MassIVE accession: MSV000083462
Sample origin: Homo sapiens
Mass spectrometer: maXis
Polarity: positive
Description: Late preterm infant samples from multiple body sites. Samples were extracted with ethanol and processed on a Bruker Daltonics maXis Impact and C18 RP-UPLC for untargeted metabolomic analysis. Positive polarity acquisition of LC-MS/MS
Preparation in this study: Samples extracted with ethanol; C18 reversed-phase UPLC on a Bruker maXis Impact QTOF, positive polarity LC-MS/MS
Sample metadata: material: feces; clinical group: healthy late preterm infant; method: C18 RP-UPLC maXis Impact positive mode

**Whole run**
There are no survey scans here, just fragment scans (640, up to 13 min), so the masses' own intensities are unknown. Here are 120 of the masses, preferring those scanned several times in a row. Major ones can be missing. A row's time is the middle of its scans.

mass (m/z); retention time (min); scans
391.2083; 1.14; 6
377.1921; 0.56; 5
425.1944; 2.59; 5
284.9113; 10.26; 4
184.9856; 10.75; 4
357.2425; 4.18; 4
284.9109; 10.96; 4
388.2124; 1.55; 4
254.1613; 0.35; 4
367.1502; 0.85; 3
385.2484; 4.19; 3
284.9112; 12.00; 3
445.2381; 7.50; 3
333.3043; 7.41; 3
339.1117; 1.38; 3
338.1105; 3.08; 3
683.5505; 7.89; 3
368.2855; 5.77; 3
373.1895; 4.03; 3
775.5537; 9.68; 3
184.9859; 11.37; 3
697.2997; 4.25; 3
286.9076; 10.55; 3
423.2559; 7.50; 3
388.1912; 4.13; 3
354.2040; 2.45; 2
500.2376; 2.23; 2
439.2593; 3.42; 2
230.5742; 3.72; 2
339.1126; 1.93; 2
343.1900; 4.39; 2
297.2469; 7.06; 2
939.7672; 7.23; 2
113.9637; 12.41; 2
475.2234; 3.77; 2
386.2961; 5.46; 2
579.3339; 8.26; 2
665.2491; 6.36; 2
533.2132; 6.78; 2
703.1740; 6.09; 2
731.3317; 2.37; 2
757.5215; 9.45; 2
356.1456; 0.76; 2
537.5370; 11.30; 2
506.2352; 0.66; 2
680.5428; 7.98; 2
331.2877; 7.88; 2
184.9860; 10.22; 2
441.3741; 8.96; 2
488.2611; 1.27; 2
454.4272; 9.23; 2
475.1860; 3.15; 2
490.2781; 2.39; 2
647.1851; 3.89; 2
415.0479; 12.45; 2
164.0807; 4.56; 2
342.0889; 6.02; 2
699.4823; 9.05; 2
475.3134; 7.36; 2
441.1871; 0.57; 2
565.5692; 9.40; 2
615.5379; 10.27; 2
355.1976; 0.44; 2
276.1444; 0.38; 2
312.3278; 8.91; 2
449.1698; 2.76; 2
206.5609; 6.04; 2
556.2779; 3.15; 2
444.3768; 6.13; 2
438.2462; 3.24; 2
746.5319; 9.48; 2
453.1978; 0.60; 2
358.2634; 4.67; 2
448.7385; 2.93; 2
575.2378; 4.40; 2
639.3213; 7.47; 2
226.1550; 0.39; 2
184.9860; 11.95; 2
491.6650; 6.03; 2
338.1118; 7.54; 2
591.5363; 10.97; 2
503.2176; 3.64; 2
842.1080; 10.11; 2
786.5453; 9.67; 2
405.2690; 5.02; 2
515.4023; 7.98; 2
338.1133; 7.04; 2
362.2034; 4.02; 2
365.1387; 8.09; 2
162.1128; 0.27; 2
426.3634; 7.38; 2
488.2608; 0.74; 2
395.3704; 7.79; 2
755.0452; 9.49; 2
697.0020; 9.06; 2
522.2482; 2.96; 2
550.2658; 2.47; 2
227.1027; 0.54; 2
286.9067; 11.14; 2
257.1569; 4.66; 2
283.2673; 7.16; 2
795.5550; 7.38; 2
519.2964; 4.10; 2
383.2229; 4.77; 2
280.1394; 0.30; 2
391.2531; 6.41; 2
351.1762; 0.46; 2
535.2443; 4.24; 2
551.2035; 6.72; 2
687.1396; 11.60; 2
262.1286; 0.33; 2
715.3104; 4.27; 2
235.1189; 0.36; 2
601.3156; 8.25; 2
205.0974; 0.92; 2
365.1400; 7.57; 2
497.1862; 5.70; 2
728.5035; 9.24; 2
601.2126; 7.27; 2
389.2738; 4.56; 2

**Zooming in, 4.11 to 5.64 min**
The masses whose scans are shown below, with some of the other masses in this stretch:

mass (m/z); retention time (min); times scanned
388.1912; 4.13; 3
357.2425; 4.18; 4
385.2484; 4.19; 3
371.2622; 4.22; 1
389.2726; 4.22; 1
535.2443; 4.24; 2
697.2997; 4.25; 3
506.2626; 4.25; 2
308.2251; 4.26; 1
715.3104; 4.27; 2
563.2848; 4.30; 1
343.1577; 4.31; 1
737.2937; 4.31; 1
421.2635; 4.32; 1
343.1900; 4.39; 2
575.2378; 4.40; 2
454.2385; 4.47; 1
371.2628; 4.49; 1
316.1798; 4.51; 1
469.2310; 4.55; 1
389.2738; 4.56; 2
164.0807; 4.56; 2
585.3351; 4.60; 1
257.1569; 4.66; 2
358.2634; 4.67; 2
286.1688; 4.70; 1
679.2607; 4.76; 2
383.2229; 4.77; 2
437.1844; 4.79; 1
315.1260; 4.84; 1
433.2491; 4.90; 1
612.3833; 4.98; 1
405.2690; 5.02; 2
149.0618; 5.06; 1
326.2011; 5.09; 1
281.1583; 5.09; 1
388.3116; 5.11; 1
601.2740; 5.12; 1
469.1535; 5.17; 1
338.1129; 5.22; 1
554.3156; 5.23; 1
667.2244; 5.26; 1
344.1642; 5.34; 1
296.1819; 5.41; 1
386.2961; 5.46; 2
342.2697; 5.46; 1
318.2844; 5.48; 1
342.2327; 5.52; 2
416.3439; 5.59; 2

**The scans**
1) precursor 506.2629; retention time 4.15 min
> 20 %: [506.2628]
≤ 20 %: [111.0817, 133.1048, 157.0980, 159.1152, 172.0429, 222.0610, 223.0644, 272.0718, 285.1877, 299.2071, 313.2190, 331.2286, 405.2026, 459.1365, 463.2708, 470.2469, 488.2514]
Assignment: Precursor loses H2O to 488.2514.

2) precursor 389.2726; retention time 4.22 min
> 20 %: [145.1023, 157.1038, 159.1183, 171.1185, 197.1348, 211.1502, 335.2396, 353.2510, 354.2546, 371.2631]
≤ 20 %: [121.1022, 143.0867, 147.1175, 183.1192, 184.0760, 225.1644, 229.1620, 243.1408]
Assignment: Ion C24H37O4+, likely [M+H-2H2O]+ of C24H40O6; structure open. Estimated probability 0.81. Likely class: Steroids and steroid derivatives.
Possible structures (probability): 3beta,7alpha,12alpha-Trihydroxychol-5-en-24-oic Acid, CC(CCC(=O)O)C1CCC2C3C(O)C=C4CC(O)CCC4(C)C3CC(O)C12C as [M+H-H2O]+, p=0.11; CC(CCC(=O)O)C1CCC2C3C(O)C(O)C4CC(O)CCC4(C)C3CC(O)C12C as [M+H-2H2O]+, p=0.05; CC(CCC(=O)O)C1CCC2C3C(=O)C(O)C4CC(O)CCC4(C)C3CCC12C as [M+H-H2O]+, p=0.04; none of these, p=0.80
Peak formulas, by exact mass: 121.1022: C9H13+; 143.0867: C11H11+; 145.1023: C11H13+; 147.1175: C11H15+; 159.1183: C12H15+; 171.1185: C13H15+; 183.1192: C14H15+; 197.1348: C15H17+ (loss of C9H20O4); 211.1502: C16H19+ (loss of C8H18O4); 225.1644: C17H21+ (loss of C7H16O4); 243.1408: C16H19O2+ (loss of C8H18O2); 335.2396: C24H31O+ (loss of 3 H2O); 353.2510: C24H33O2+ (loss of 2 H2O); 371.2631: C24H35O3+ (loss of H2O)

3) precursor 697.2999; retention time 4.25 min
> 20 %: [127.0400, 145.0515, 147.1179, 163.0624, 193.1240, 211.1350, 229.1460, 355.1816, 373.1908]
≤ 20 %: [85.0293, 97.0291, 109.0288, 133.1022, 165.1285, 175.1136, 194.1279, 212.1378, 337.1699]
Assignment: Precursor loses C12H20O10 to 373.1908. Small ions: 85.0293 C4H5O2+.

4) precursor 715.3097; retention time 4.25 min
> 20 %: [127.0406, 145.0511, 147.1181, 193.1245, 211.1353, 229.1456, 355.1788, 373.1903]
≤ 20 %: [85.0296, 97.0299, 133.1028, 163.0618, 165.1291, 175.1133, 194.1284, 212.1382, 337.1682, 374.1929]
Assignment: Small ions: 85.0296 C4H5O2+. Ranked ion formulas (unconfirmed): C41H47O11+, score 0.19.

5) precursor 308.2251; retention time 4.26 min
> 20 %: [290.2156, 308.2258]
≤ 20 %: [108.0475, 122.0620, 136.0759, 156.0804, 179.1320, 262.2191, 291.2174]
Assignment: Best ion formula, uncertain: C18H30NO3+. This scan alone may not settle the call.

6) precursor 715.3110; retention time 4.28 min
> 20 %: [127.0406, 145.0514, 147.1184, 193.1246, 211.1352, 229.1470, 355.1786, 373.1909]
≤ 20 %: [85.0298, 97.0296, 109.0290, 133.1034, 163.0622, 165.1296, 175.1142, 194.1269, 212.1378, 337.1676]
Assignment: Small ions: 165.1296 C11H17O+, 85.0298 C4H5O2+.

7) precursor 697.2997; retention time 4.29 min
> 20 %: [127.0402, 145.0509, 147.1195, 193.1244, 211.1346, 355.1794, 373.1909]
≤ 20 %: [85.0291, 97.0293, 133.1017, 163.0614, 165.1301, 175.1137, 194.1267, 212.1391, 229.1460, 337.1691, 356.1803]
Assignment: Precursor loses C12H20O10 to 373.1909. Small ions: 85.0291 C4H5O2+.

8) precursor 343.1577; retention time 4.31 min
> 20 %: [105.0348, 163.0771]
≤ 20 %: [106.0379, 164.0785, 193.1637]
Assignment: [M+H]+ of C20H22O5; best candidate, uncertain: Di(propylene glycol) dibenzoate, CC(COCC(C)OC(=O)c1ccccc1)OC(=O)c1ccccc1. Estimated probability 0.61. Likely class: Benzene and substituted derivatives.
Possible structures for C20H22O5 [M+H]+ (probability): Di(propylene glycol) dibenzoate, CC(COCC(C)OC(=O)c1ccccc1)OC(=O)c1ccccc1, p=0.61; 2-(2-benzoyloxypropoxy)propyl benzoate, CC(COC(=O)c1ccccc1)OCC(C)OC(=O)c1ccccc1, p=0.11; 3-(3-benzoyloxypropoxy)propyl benzoate, O=C(OCCCOCCCOC(=O)c1ccccc1)c1ccccc1, p=0.10; 2-(1-benzoyloxypropan-2-yloxy)propyl benzoate, CC(COC(=O)c1ccccc1)OC(C)COC(=O)c1ccccc1, p=0.09; none of these, p=0.09
Peak formulas, by exact mass: 105.0348: C7H5O+; 163.0771: C10H11O2+ (loss of C10H12O3)

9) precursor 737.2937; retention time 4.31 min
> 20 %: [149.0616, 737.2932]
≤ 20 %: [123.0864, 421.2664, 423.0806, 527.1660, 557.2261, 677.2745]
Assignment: Precursor loses C2H4O2 to 677.2745, C6H12O6 to 557.2261.

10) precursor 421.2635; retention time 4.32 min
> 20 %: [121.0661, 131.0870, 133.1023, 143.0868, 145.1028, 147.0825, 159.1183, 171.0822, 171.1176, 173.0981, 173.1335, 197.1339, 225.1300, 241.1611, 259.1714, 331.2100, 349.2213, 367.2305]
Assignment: Precursor loses 3 H2O to 367.2305. Ranked ion formulas (unconfirmed): C21H41O6S+, score 0.11.

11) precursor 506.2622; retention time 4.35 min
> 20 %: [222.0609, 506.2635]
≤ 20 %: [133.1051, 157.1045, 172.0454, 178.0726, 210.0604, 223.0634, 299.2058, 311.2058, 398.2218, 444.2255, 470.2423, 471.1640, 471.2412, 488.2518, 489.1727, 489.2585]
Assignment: Precursor loses H2O to 488.2518, 2 H2O to 470.2423.

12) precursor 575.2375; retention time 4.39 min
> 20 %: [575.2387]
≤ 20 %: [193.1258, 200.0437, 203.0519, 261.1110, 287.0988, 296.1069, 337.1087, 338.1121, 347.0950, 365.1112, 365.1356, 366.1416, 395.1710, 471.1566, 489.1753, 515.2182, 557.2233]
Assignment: Precursor loses H2O to 557.2233, C2H4O2 to 515.2182, C6H12O6 to 395.1710. Ranked ion formulas (unconfirmed): C32H35N2O8+, score 0.12.

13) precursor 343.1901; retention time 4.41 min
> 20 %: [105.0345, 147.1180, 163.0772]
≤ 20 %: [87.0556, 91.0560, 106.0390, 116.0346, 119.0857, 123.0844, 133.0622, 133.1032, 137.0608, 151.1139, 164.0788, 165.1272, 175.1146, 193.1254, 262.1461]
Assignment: Small ions: 151.1139 C10H15O+, 87.0556 C3H7N2O+.

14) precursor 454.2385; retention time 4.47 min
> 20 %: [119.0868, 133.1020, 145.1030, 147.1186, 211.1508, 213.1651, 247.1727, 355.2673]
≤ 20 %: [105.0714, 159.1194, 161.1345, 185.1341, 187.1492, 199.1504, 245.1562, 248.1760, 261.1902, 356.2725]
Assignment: Unassigned.

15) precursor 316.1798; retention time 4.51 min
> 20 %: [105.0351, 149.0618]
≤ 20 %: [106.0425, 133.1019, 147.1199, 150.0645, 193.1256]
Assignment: Best ion formula, uncertain: C15H26NO6+. This scan alone may not settle the call. Estimated probability 0.89.
Peak formulas, by exact mass: 105.0351: C7H5O+; 133.1019: C10H13+ (loss of C5H13NO6); 149.0618: C9H9O2+

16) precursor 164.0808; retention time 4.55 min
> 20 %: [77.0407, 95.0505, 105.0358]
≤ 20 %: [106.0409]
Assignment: Best ion formula, uncertain: C10H11O2+. What was isolated is the M+1 isotope of that ion.

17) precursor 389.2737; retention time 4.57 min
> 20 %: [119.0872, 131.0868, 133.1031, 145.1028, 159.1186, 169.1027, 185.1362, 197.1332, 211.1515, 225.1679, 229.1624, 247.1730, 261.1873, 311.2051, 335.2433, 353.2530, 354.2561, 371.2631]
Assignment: Composition C24H37O4+; not identified further.

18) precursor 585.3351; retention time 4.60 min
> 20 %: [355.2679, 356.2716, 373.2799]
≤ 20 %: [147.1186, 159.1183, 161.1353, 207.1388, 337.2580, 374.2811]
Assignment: Ion C30H49O11+, likely [M+H]+ of C30H48O11; structure open. Estimated probability 0.71.
Possible structures for C30H48O11 [M+H]+ (probability): hyocholate 6-O-(beta-glucuronate), CC(CCC(=O)O)C1CCC2C3C(O)C(OC4OC(C(=O)O)C(O)C(O)C4O)C4CC(O)CCC4(C)C3CCC12C, p=0.08; CC(CCC(=O)O)C1CCC2C3C(OC4OC(C(=O)O)C(O)C(O)C4O)C(O)C4CC(O)CCC4(C)C3CCC12C, p=0.06; none of these, p=0.86
Peak formulas, by exact mass: 147.1186: C11H15+; 159.1183: C12H15+; 207.1388: C13H19O2+; 337.2580: C17H37O6+; 355.2679: C24H35O2+

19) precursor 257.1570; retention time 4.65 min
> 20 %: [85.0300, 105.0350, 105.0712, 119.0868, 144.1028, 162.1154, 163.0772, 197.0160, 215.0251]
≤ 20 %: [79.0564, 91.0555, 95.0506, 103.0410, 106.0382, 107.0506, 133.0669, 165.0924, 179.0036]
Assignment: Best ion formula, uncertain: C17H21O2+. This scan alone may not settle the call. Estimated probability 0.88.
Peak formulas, by exact mass: 85.0300: C4H5O2+ (loss of C13H16); 91.0555: C7H7+ (loss of C10H14O2); 95.0506: C6H7O+ (loss of C11H14O); 105.0350: C7H5O+ (loss of C10H16O); 105.0712: C8H9+ (loss of C9H12O2); 107.0506: C7H7O+ (loss of C10H14O); 119.0868: C9H11+ (loss of C8H10O2); 133.0669: C9H9O+ (loss of C8H12O); 163.0772: C10H11O2+ (loss of C7H10); 165.0924: C10H13O2+ (loss of C7H8)

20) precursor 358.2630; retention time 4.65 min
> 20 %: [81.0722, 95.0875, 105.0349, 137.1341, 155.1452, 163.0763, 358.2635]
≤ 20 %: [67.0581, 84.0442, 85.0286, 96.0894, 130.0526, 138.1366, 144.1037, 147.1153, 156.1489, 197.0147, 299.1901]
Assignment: Ion C19H36NO5+, likely [M+H]+ of C19H35NO5; structure open. Estimated probability 0.78.
Peak formulas, by exact mass: 84.0442: C4H6NO+; 85.0286: C4H5O2+; 95.0875: C7H11+; 105.0349: C7H5O+; 137.1341: C10H17+; 144.1037: C7H14NO2+; 147.1153: C11H15+; 163.0763: C10H11O2+; 358.2635: precursor

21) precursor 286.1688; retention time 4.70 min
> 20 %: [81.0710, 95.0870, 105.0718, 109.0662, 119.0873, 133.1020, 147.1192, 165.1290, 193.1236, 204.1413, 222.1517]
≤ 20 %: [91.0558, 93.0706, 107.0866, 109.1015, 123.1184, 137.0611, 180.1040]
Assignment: Best ion formula, uncertain: C14H24NO5+. This scan alone may not settle the call. Estimated probability 0.74.
Peak formulas, by exact mass: 81.0710: C6H9+; 91.0558: C7H7+ (loss of C7H17NO5); 93.0706: C7H9+ (loss of C7H15NO5); 95.0870: C7H11+ (loss of C7H13NO5); 105.0718: C8H9+ (loss of C6H15NO5); 107.0866: C8H11+ (loss of C6H13NO5); 109.0662: C7H9O+ (loss of C7H15NO4); 109.1015: C8H13+ (loss of C6H11NO5); 119.0873: C9H11+ (loss of C5H13NO5); 123.1184: C9H15+ (loss of C5H9NO5); 133.1020: C10H13+ (loss of C4H11NO5); 137.0611: C8H9O2+ (loss of C6H15NO3); 165.1290: C11H17O+ (loss of C3H7NO4); 180.1040: C10H14NO2+ (loss of C4H10O3); 193.1236: C12H17O2+ (loss of C2H7NO3); 222.1517: C13H20NO2+ (loss of CH2O2 + H2O)

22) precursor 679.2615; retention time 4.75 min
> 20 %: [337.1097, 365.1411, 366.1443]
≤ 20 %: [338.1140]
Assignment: Ranked ion formulas (unconfirmed): C33H43O15+, score 0.50.

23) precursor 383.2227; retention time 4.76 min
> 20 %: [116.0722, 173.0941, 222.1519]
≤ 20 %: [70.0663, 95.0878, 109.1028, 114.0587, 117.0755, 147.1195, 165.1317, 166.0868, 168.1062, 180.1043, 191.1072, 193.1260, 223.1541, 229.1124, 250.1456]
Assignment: Best ion formula, uncertain: C19H31N2O6+. This scan alone may not settle the call. Estimated probability 0.73.
Peak formulas, by exact mass: 70.0663: C4H8N+; 109.1028: C8H13+; 116.0722: C5H10NO2+; 166.0868: C9H12NO2+; 173.0941: C7H13N2O3+; 180.1043: C10H14NO2+; 191.1072: C12H15O2+ (loss of C7H16N2O4); 222.1519: C13H20NO2+ (loss of C6H11NO4); 250.1456: C14H20NO3+ (loss of C5H11NO3)

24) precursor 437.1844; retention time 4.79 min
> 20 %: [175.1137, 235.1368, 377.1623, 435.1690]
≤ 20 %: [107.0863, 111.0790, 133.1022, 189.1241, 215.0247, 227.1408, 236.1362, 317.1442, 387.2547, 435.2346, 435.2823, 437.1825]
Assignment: Precursor loses C2H4O2 to 377.1623. Small ions: 107.0863 C8H11+. Ranked ion formulas (unconfirmed): C23H25N4O5+, score 0.18.

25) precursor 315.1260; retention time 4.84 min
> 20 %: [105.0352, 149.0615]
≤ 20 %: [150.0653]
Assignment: Likely Diethylene glycol dibenzoate, O=C(OCCOCCOC(=O)c1ccccc1)c1ccccc1 or a close isomer (C18H18O5, [M+H]+). Estimated probability 0.89.
Possible structures for C18H18O5 [M+H]+ (probability): Diethylene glycol dibenzoate, O=C(OCCOCCOC(=O)c1ccccc1)c1ccccc1, p=0.48; none of these, p=0.52
Peak formulas, by exact mass: 105.0352: C7H5O+; 149.0615: C9H9O2+ (loss of C9H10O3)

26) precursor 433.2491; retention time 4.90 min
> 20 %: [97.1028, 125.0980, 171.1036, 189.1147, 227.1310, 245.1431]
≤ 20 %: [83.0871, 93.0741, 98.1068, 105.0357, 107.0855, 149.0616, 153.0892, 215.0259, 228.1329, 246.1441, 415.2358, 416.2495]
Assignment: Best ion formula, uncertain: C21H37O9+. This scan alone may not settle the call. Estimated probability 0.86.
Peak formulas, by exact mass: 83.0871: C6H11+; 97.1028: C7H13+; 107.0855: C8H11+; 125.0980: C8H13O+; 149.0616: C9H9O2+; 171.1036: C9H15O3+; 189.1147: C9H17O4+; 415.2358: C21H35O8+ (loss of H2O)

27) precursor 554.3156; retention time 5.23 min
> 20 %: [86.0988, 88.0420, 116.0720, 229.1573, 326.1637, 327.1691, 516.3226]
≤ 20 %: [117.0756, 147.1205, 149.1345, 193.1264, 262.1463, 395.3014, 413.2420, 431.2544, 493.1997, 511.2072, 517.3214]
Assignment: Small ions: 149.1345 C11H17+, 116.0720 C5H10NO2+.

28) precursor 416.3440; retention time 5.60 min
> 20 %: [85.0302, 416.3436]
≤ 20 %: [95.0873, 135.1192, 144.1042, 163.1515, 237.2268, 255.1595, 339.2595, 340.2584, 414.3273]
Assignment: Small ions: 95.0873 C7H11+, 85.0302 C4H5O2+.

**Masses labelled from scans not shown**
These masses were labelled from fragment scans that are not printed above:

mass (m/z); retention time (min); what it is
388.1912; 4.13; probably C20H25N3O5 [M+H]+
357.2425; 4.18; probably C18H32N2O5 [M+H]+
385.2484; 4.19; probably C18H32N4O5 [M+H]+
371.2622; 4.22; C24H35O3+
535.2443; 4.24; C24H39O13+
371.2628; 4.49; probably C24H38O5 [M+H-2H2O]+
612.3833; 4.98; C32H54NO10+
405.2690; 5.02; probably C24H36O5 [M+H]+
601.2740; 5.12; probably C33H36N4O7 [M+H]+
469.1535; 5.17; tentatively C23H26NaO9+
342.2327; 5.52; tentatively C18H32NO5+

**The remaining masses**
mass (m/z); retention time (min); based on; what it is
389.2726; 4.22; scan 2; probably C24H40O6 [M+H-2H2O]+
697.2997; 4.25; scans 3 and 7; unknown
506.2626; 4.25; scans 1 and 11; unknown
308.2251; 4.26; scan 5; tentatively C18H30NO3+
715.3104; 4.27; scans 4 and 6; unknown
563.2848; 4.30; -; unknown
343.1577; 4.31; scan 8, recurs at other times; tentatively Di(propylene glycol) dibenzoate, C20H22O5 [M+H]+, usually a lab contaminant (perhaps background, or a peak's tail)
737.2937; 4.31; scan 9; unknown
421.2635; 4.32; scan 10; unknown
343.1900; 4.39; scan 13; unknown
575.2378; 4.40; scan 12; unknown
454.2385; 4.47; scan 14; unknown
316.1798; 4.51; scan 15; tentatively C15H26NO6+
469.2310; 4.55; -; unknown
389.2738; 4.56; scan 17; probably C24H37O4+
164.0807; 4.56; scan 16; perhaps an isotope peak of C10H11O2+
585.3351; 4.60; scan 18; probably C30H48O11 [M+H]+
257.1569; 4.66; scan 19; tentatively C17H21O2+
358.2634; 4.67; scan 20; probably C19H35NO5 [M+H]+
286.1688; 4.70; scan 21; tentatively C14H24NO5+
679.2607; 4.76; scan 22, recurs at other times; unknown (perhaps background, or a peak's tail)
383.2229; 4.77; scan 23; tentatively C19H31N2O6+
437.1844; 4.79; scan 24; unknown
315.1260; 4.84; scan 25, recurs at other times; likely Diethylene glycol dibenzoate or an isomer, C18H18O5 [M+H]+, usually a lab contaminant (perhaps background, or a peak's tail)
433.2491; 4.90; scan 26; tentatively C21H37O9+
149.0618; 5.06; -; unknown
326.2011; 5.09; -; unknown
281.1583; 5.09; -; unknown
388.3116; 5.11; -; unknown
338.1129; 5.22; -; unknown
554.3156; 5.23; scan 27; unknown
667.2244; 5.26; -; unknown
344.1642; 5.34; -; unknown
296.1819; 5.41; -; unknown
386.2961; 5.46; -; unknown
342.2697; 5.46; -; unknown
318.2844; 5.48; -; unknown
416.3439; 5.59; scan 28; unknown